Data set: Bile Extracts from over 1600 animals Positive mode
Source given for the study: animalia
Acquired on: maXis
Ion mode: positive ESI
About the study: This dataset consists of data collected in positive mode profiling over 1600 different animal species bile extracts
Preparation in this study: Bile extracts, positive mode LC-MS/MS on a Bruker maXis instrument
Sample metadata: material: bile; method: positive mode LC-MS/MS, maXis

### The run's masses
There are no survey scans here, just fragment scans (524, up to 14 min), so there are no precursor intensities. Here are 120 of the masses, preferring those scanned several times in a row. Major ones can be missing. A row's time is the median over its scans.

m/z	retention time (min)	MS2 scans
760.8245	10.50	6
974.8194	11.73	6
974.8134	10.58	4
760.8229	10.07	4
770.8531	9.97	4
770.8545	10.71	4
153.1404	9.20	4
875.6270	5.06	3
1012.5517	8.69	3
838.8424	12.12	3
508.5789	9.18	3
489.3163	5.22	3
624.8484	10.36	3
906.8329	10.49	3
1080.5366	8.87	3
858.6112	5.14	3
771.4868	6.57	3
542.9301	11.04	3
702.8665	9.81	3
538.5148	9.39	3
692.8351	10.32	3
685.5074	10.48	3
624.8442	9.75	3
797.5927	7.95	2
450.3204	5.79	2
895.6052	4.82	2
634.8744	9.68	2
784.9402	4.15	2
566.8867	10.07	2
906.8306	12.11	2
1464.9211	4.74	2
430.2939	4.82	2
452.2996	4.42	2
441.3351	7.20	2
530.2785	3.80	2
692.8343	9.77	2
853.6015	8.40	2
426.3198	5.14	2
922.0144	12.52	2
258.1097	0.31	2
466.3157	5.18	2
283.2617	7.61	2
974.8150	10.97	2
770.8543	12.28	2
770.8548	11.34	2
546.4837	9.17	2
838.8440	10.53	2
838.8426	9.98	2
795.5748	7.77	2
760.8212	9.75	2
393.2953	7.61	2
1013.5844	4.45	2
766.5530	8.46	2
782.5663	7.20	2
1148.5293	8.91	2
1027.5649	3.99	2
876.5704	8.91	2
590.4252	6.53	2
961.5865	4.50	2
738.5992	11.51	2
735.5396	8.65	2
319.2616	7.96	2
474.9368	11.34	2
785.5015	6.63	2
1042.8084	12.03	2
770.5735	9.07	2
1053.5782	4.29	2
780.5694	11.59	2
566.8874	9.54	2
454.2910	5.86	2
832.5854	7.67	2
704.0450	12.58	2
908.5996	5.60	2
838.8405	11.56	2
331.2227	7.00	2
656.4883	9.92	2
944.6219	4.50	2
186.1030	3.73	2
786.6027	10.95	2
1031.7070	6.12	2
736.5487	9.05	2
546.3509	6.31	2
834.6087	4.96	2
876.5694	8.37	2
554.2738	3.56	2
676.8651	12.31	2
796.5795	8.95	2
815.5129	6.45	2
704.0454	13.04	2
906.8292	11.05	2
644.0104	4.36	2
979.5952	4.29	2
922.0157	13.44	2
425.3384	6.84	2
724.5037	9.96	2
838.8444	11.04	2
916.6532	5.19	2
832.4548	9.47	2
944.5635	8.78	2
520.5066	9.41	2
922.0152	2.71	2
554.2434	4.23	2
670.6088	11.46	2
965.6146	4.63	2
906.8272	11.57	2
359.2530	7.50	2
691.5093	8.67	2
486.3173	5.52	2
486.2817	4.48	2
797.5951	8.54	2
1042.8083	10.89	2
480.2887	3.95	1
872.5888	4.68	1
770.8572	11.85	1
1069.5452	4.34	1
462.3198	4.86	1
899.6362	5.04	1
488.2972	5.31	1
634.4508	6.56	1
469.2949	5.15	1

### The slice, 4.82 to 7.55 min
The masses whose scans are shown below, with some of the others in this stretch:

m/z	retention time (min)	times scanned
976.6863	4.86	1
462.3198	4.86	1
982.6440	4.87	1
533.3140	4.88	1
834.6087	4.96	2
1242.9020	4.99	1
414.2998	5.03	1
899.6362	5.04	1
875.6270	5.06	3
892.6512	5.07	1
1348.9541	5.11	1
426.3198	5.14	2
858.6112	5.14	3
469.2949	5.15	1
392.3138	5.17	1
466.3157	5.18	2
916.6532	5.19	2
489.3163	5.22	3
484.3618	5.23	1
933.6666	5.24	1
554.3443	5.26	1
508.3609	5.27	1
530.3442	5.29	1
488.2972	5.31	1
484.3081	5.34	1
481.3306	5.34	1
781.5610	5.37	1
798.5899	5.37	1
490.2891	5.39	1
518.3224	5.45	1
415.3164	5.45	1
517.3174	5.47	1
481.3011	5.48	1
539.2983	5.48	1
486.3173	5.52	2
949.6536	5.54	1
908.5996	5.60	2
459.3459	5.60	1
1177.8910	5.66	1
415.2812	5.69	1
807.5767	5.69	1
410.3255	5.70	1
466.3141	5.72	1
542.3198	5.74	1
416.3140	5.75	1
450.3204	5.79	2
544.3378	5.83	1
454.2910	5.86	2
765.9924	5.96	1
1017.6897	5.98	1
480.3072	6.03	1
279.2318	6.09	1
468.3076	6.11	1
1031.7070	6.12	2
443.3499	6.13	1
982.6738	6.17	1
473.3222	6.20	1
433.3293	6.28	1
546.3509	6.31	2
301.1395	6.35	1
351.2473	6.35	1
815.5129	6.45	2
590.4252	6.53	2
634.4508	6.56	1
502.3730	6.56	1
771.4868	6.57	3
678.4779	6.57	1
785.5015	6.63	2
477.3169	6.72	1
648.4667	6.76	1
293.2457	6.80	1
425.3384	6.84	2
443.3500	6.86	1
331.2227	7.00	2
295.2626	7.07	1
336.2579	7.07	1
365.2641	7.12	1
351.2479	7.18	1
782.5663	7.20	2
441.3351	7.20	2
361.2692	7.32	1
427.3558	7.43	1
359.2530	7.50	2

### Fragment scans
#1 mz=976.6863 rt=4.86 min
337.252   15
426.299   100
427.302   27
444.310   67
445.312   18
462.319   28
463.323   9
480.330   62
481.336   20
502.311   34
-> Tentative composition C54H94N3O12+. This ion alone may not settle the call.

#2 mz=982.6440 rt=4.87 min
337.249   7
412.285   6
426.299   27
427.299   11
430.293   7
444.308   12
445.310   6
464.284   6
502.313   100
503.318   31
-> Tentative composition C54H90N2NaO12+. What was isolated is the M+1 isotope of that ion.

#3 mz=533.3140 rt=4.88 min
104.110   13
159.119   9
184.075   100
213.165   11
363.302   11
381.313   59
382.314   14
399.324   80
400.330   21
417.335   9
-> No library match. No confident formula.

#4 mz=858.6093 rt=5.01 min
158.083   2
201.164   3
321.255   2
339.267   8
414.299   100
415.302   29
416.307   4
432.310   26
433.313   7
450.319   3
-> Tentative composition C50H84NO10+. This ion alone may not settle the call.
Assigned peaks:
  339.267 C24H35O+
  432.310 C26H42NO4+

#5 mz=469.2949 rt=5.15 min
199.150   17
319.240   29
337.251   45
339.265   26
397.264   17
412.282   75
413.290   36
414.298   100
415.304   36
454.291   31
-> Tentative composition C27H42NaO5+. This ion alone may not settle the call. Some main peaks are unassigned, so the spectrum may be mixed.

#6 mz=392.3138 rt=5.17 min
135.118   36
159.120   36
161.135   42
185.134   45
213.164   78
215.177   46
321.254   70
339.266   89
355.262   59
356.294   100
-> Ion formula C24H42NO3+; adduct and structure open. This scan alone may not settle the call. Some main peaks are unassigned, so the spectrum may be mixed.

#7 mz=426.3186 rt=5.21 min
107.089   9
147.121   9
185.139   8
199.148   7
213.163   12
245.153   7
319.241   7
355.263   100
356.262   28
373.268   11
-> Ion formula C24H44NO5+; adduct and structure open. Likely class: Steroids and steroid derivatives. This scan alone may not settle the call.
Assigned peaks:
  199.148 C15H19+
  213.163 C16H21+
  355.263 C24H35O2+
  356.262 C23H34NO2+

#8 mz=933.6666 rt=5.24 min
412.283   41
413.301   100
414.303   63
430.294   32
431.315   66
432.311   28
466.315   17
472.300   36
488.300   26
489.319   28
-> C54H93O12+; most likely C27H46O6 as [2M+H]+. No structure assigned. Likely class: Steroids and steroid derivatives. This ion alone may not settle the call.
Assigned peaks:
  431.315 C27H43O4+

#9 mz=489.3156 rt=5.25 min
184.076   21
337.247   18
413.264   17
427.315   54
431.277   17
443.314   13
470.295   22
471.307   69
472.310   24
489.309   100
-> Comes out with scan 8, and the two masses fit one molecule, C27H46O6, as [2M+H]+ there and [M+Na]+ here. From this scan alone: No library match. Formula candidates: C28H45N2O3S+ 0.10. Losses from the precursor: H2O to 471.307, CH2O2 to 443.314.

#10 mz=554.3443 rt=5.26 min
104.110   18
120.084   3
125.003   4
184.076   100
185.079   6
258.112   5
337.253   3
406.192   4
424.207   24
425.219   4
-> C26H53NO9P+; most likely C26H52NO9P as [M+H]+. No structure assigned. Likely class: Glycerophospholipids. This scan alone may not settle the call.
Chance of each structure for C26H52NO9P [M+H]+:
  0.08 CC(=O)OC(COCCCCCCCCCCCCCCCC(=O)O)COP(=O)([O-])OCC[N+](C)(C)C
  0.92 none of these
Assigned peaks:
  424.207 C18H35NO8P+

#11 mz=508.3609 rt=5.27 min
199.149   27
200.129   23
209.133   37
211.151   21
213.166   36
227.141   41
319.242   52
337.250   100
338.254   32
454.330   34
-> Tentatively CC(C)OC(=O)CNC(=O)CCC(C)C1CCC2C3C(O)CC4CC(O)CCC4(C)C3CC(O)C12C (C29H49NO6, [M+H]+). Likely class: Steroids and steroid derivatives.
Chance of each structure for C29H49NO6 [M+H]+:
  0.59 CC(C)OC(=O)CNC(=O)CCC(C)C1CCC2C3C(O)CC4CC(O)CCC4(C)C3CC(O)C12C
  0.03 Val-CA, CC(C)C(NC(=O)CCC(C)C1CCC2C3C(O)CC4CC(O)CCC4(C)C3CC(O)C12C)C(=O)O
  0.38 none of these
Assigned peaks:
  199.149 C15H19+
  200.129 C10H18NO3+
  209.133 C16H17+
  213.166 C16H21+
  454.330 C29H44NO3+ (loss of 3 H2O)

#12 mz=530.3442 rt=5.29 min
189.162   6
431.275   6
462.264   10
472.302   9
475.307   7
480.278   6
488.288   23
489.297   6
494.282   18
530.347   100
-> Comes out with scan 11, and together they fit one molecule, C29H49NO6, as [M+H]+ there and [M+Na]+ here. That would make the ion C29H49NNaO6+.

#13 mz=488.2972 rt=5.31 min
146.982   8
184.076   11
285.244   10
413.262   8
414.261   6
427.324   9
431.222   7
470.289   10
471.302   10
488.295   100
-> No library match. No confident formula. Losses from the precursor: H2O to 470.289.

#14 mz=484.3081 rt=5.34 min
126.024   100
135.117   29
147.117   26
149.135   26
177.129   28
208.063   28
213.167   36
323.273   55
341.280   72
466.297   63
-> Ion formula C26H46NO5S+; adduct and structure open.
Assigned peaks:
  135.117 C10H15+
  147.117 C11H15+
  213.167 C13H25S+
  323.273 C24H35+
  466.297 C26H44NO4S+ (loss of H2O)

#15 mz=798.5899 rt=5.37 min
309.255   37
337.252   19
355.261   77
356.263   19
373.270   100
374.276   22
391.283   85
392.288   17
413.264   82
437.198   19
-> Tentative composition C48H80NO8+. This ion alone may not settle the call.

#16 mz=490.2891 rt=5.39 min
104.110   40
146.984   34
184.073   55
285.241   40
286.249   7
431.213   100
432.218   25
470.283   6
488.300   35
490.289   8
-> Ion formula C22H46NNaO7P+; adduct and structure open. This scan alone may not settle the call.

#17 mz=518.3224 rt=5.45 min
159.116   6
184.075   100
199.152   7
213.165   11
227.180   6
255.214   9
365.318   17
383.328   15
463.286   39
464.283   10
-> A weak lead: LPC 18:3, C26H48NO7P, [M+H]+.
Assigned peaks:
  159.116 C12H15+
  213.165 C16H21+
  227.180 C17H23+
  365.318 C20H46O3P+

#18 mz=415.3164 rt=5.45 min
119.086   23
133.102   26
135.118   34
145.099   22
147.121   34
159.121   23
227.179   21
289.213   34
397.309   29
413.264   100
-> Tentative composition C27H43O3+.

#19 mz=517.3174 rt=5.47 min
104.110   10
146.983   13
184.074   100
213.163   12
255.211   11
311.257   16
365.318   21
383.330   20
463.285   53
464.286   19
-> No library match. No confident formula. Losses from the precursor: 3 H2O to 463.285.

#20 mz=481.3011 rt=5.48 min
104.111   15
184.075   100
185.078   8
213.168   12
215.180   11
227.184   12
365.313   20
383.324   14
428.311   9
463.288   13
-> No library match. No confident formula. Losses from the precursor: H3PO4 to 383.324.

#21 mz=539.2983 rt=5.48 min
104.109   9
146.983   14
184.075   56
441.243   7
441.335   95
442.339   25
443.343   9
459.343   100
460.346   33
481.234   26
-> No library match. No confident formula. Losses from the precursor: SO3 to 459.343. By mass alone: 104.109 C5H14NO+.

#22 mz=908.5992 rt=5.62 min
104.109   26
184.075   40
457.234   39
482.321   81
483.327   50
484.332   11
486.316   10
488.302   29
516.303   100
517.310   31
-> Tentative composition C50H87NO11P+.

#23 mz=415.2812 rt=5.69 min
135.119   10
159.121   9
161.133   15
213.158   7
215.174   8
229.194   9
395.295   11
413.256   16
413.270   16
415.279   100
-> Tentative composition C24H40NaO4+.

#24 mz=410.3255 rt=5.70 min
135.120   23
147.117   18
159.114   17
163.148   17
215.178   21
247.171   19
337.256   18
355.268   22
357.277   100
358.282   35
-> C24H44NO4+; most likely C24H40O4 as [M+NH4]+. No structure assigned. Some main peaks are unassigned, so the spectrum may be mixed.

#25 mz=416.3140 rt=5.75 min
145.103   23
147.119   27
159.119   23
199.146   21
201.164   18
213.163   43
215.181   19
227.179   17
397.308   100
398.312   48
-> Ion formula C26H42NO3+; adduct and structure open. This scan alone may not settle the call. Some main peaks are unassigned, so the spectrum may be mixed.

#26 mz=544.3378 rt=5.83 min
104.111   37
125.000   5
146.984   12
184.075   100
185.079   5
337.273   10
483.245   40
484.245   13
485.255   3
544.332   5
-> Probably LPC 20:4, C28H50NO7P, as [M+H]+.
Assigned peaks:
  125.000 C2H6O4P+
  146.984 C4H4O4P+
  337.273 C21H37O3+

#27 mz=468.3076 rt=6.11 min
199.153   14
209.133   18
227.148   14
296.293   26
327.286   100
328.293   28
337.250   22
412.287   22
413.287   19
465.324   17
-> Tentative composition C22H47NO7P+.

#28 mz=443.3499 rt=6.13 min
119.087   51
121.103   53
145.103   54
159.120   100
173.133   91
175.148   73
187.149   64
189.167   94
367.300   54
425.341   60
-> Ion formula C29H47O3+; adduct and structure open.
Assigned peaks:
  119.087 C9H11+
  121.103 C9H13+
  145.103 C11H13+
  173.133 C13H17+
  175.148 C13H19+
  187.149 C14H19+
  367.300 C26H39O+ (loss of C3H8O2)
  425.341 C29H45O2+ (loss of H2O)

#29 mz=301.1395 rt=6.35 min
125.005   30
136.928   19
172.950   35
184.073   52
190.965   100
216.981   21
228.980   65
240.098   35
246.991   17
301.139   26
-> Likely calcium adduct ion: CaC10H26N2O4Na+.

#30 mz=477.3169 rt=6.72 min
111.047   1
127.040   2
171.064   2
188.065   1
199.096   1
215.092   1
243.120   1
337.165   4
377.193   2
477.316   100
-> C26H46NaO6+; most likely C26H46O6 as [M+Na]+. No structure assigned. This scan alone may not settle the call.
Assigned peaks:
  127.040 C6H7O3+
  215.092 C10H15O5+
  243.120 C10H20NaO5+
  337.165 C16H26NaO6+
  377.193 C19H30NaO6+
  477.316 precursor

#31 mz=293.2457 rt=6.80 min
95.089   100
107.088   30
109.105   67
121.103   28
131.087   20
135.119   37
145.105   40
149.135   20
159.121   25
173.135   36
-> Ion formula C19H33O2+; adduct and structure open. This scan alone may not settle the call. Some main peaks are unassigned, so the spectrum may be mixed.

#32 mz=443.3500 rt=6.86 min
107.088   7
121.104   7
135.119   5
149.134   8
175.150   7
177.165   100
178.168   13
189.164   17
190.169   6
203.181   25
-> C29H47O3+; most likely C29H46O3 as [M+H]+. No structure assigned. Likely class: Prenol lipids.
Assigned peaks:
  135.119 C10H15+
  149.134 C11H17+
  175.150 C13H19+
  177.165 C13H21+
  189.164 C14H21+
  203.181 C15H23+

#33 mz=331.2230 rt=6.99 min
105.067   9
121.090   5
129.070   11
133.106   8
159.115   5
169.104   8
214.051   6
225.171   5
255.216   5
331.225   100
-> Ion formula C19H32NaO3+; adduct and structure open. This ion alone may not settle the call.

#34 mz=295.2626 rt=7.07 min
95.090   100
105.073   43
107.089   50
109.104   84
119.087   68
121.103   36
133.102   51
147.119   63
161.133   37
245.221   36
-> Tentative composition C19H35O2+. This scan alone may not settle the call. Some main peaks are unassigned, so the spectrum may be mixed.

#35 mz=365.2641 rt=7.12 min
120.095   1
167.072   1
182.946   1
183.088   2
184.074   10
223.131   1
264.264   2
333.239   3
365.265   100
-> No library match. Formula candidates: C17H37N2O6+ 0.30. Losses from the precursor: CH4O to 333.239.

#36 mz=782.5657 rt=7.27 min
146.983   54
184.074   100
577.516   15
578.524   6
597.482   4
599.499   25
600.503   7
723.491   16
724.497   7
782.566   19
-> Tentative composition C42H82NNaO8P+. Likely class: Glycerophospholipids.
Assigned peaks:
  723.491 C39H73NaO8P+ (loss of C3H9N)
  724.497 C38H72NNaO8P+ (loss of C4H10)
  782.566 precursor

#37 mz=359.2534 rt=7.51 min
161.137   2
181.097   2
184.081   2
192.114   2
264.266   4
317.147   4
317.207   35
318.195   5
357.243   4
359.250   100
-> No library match. Formula candidates: C18H35N2O5+ 0.10. Losses from the precursor: C3H6 to 317.207.

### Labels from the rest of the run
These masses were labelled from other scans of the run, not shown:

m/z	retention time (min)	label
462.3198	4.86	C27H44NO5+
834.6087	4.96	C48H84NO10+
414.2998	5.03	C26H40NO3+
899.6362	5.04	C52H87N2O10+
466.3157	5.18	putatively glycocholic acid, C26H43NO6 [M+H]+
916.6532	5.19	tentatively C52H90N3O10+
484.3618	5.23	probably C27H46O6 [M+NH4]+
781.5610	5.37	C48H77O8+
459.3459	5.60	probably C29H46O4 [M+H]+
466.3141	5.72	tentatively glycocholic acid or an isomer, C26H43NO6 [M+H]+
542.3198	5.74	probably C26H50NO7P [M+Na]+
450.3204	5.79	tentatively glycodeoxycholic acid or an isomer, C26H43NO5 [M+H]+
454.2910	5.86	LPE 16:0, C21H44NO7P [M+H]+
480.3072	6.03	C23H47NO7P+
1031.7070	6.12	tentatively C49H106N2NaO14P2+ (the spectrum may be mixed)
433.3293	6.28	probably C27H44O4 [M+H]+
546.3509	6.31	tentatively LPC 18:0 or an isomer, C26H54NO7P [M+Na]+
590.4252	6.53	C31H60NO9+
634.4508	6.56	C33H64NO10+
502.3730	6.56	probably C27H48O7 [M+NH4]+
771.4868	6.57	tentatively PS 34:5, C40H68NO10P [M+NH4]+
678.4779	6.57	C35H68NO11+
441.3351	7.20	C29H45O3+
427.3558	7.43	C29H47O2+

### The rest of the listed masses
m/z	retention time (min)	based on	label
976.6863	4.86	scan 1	tentatively C54H94N3O12+
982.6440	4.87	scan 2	perhaps an isotope peak of C54H90N2NaO12+
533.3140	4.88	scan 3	not assigned
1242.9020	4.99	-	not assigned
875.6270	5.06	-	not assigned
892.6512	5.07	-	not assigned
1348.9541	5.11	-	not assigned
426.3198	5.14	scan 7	probably C24H44NO5+
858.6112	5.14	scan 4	tentatively C50H84NO10+
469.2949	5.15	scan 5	tentatively C27H42NaO5+ (the spectrum may be mixed)
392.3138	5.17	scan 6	probably C24H42NO3+ (the spectrum may be mixed)
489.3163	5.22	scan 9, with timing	probably [M+Na]+ of the molecule that gives 484.3618 (C27H46O6)
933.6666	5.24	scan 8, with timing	probably [2M+H]+ of the molecule that gives 484.3618 (C27H46O6)
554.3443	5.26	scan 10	probably C26H52NO9P [M+H]+
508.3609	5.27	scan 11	tentatively CC(C)OC(=O)CNC(=O)CCC(C)C1CCC2C3C(O)CC4CC(O)CCC4(C)C3CC(O)C12C, C29H49NO6 [M+H]+
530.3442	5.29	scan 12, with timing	probably [M+Na]+ of the molecule that gives 508.3609 (C29H49NO6)
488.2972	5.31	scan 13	not assigned
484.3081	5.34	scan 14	C26H46NO5S+
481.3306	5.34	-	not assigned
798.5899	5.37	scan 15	tentatively C48H80NO8+
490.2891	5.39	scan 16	probably C22H46NNaO7P+
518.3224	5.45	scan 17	tentatively LPC 18:3, C26H48NO7P [M+H]+
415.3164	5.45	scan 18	tentatively C27H43O3+
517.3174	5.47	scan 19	not assigned
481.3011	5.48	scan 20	not assigned
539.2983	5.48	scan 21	not assigned
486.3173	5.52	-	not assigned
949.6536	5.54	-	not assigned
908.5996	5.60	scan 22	tentatively C50H87NO11P+
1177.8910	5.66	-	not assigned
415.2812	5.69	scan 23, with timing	probably [M+Na]+ of the molecule that gives 410.3255 (C24H40O4)
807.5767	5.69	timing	probably [2M+Na]+ of the molecule that gives 410.3255 (C24H40O4)
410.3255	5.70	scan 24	probably C24H40O4 [M+NH4]+ (the spectrum may be mixed)
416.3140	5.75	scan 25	probably C26H42NO3+ (the spectrum may be mixed)
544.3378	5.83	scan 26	likely LPC 20:4, C28H50NO7P [M+H]+
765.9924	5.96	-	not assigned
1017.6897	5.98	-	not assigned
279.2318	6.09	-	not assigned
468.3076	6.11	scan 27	tentatively C22H47NO7P+
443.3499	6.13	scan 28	C29H47O3+
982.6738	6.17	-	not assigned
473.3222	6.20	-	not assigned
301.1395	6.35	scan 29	probably a calcium adduct ion
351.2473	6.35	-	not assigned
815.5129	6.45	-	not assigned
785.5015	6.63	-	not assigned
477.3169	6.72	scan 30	probably C26H46O6 [M+Na]+
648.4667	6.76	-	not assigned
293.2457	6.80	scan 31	probably C19H33O2+ (the spectrum may be mixed)
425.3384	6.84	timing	probably [M+H-H2O]+ of the molecule that gives 443.3500 (C29H46O3)
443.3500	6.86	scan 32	probably C29H46O3 [M+H]+
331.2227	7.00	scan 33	probably C19H32NaO3+
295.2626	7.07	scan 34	tentatively C19H35O2+ (the spectrum may be mixed)
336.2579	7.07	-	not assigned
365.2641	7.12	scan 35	not assigned
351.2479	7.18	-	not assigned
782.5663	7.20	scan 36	tentatively C42H82NNaO8P+
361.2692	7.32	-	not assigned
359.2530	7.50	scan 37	not assigned

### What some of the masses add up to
- At 5.23 min, 3 masses probably come from one molecule, C27H46O6: 484.3618 [M+NH4]+, 489.3163 [M+Na]+ and 933.6666 [2M+H]+.
- At 5.27 min, 2 masses probably come from one molecule, tentatively CC(C)OC(=O)CNC(=O)CCC(C)C1CCC2C3C(O)CC4CC(O)CCC4(C)C3CC(O)C12C (C29H49NO6): 508.3609 [M+H]+ and 530.3442 [M+Na]+.
- At 5.70 min, 3 masses probably come from one molecule, C24H40O4: 410.3255 [M+NH4]+, 415.2812 [M+Na]+ and 807.5767 [2M+Na]+.
- At 6.86 min, 2 masses probably come from one molecule, C29H46O3: 443.3500 [M+H]+ and 425.3384 [M+H-H2O]+.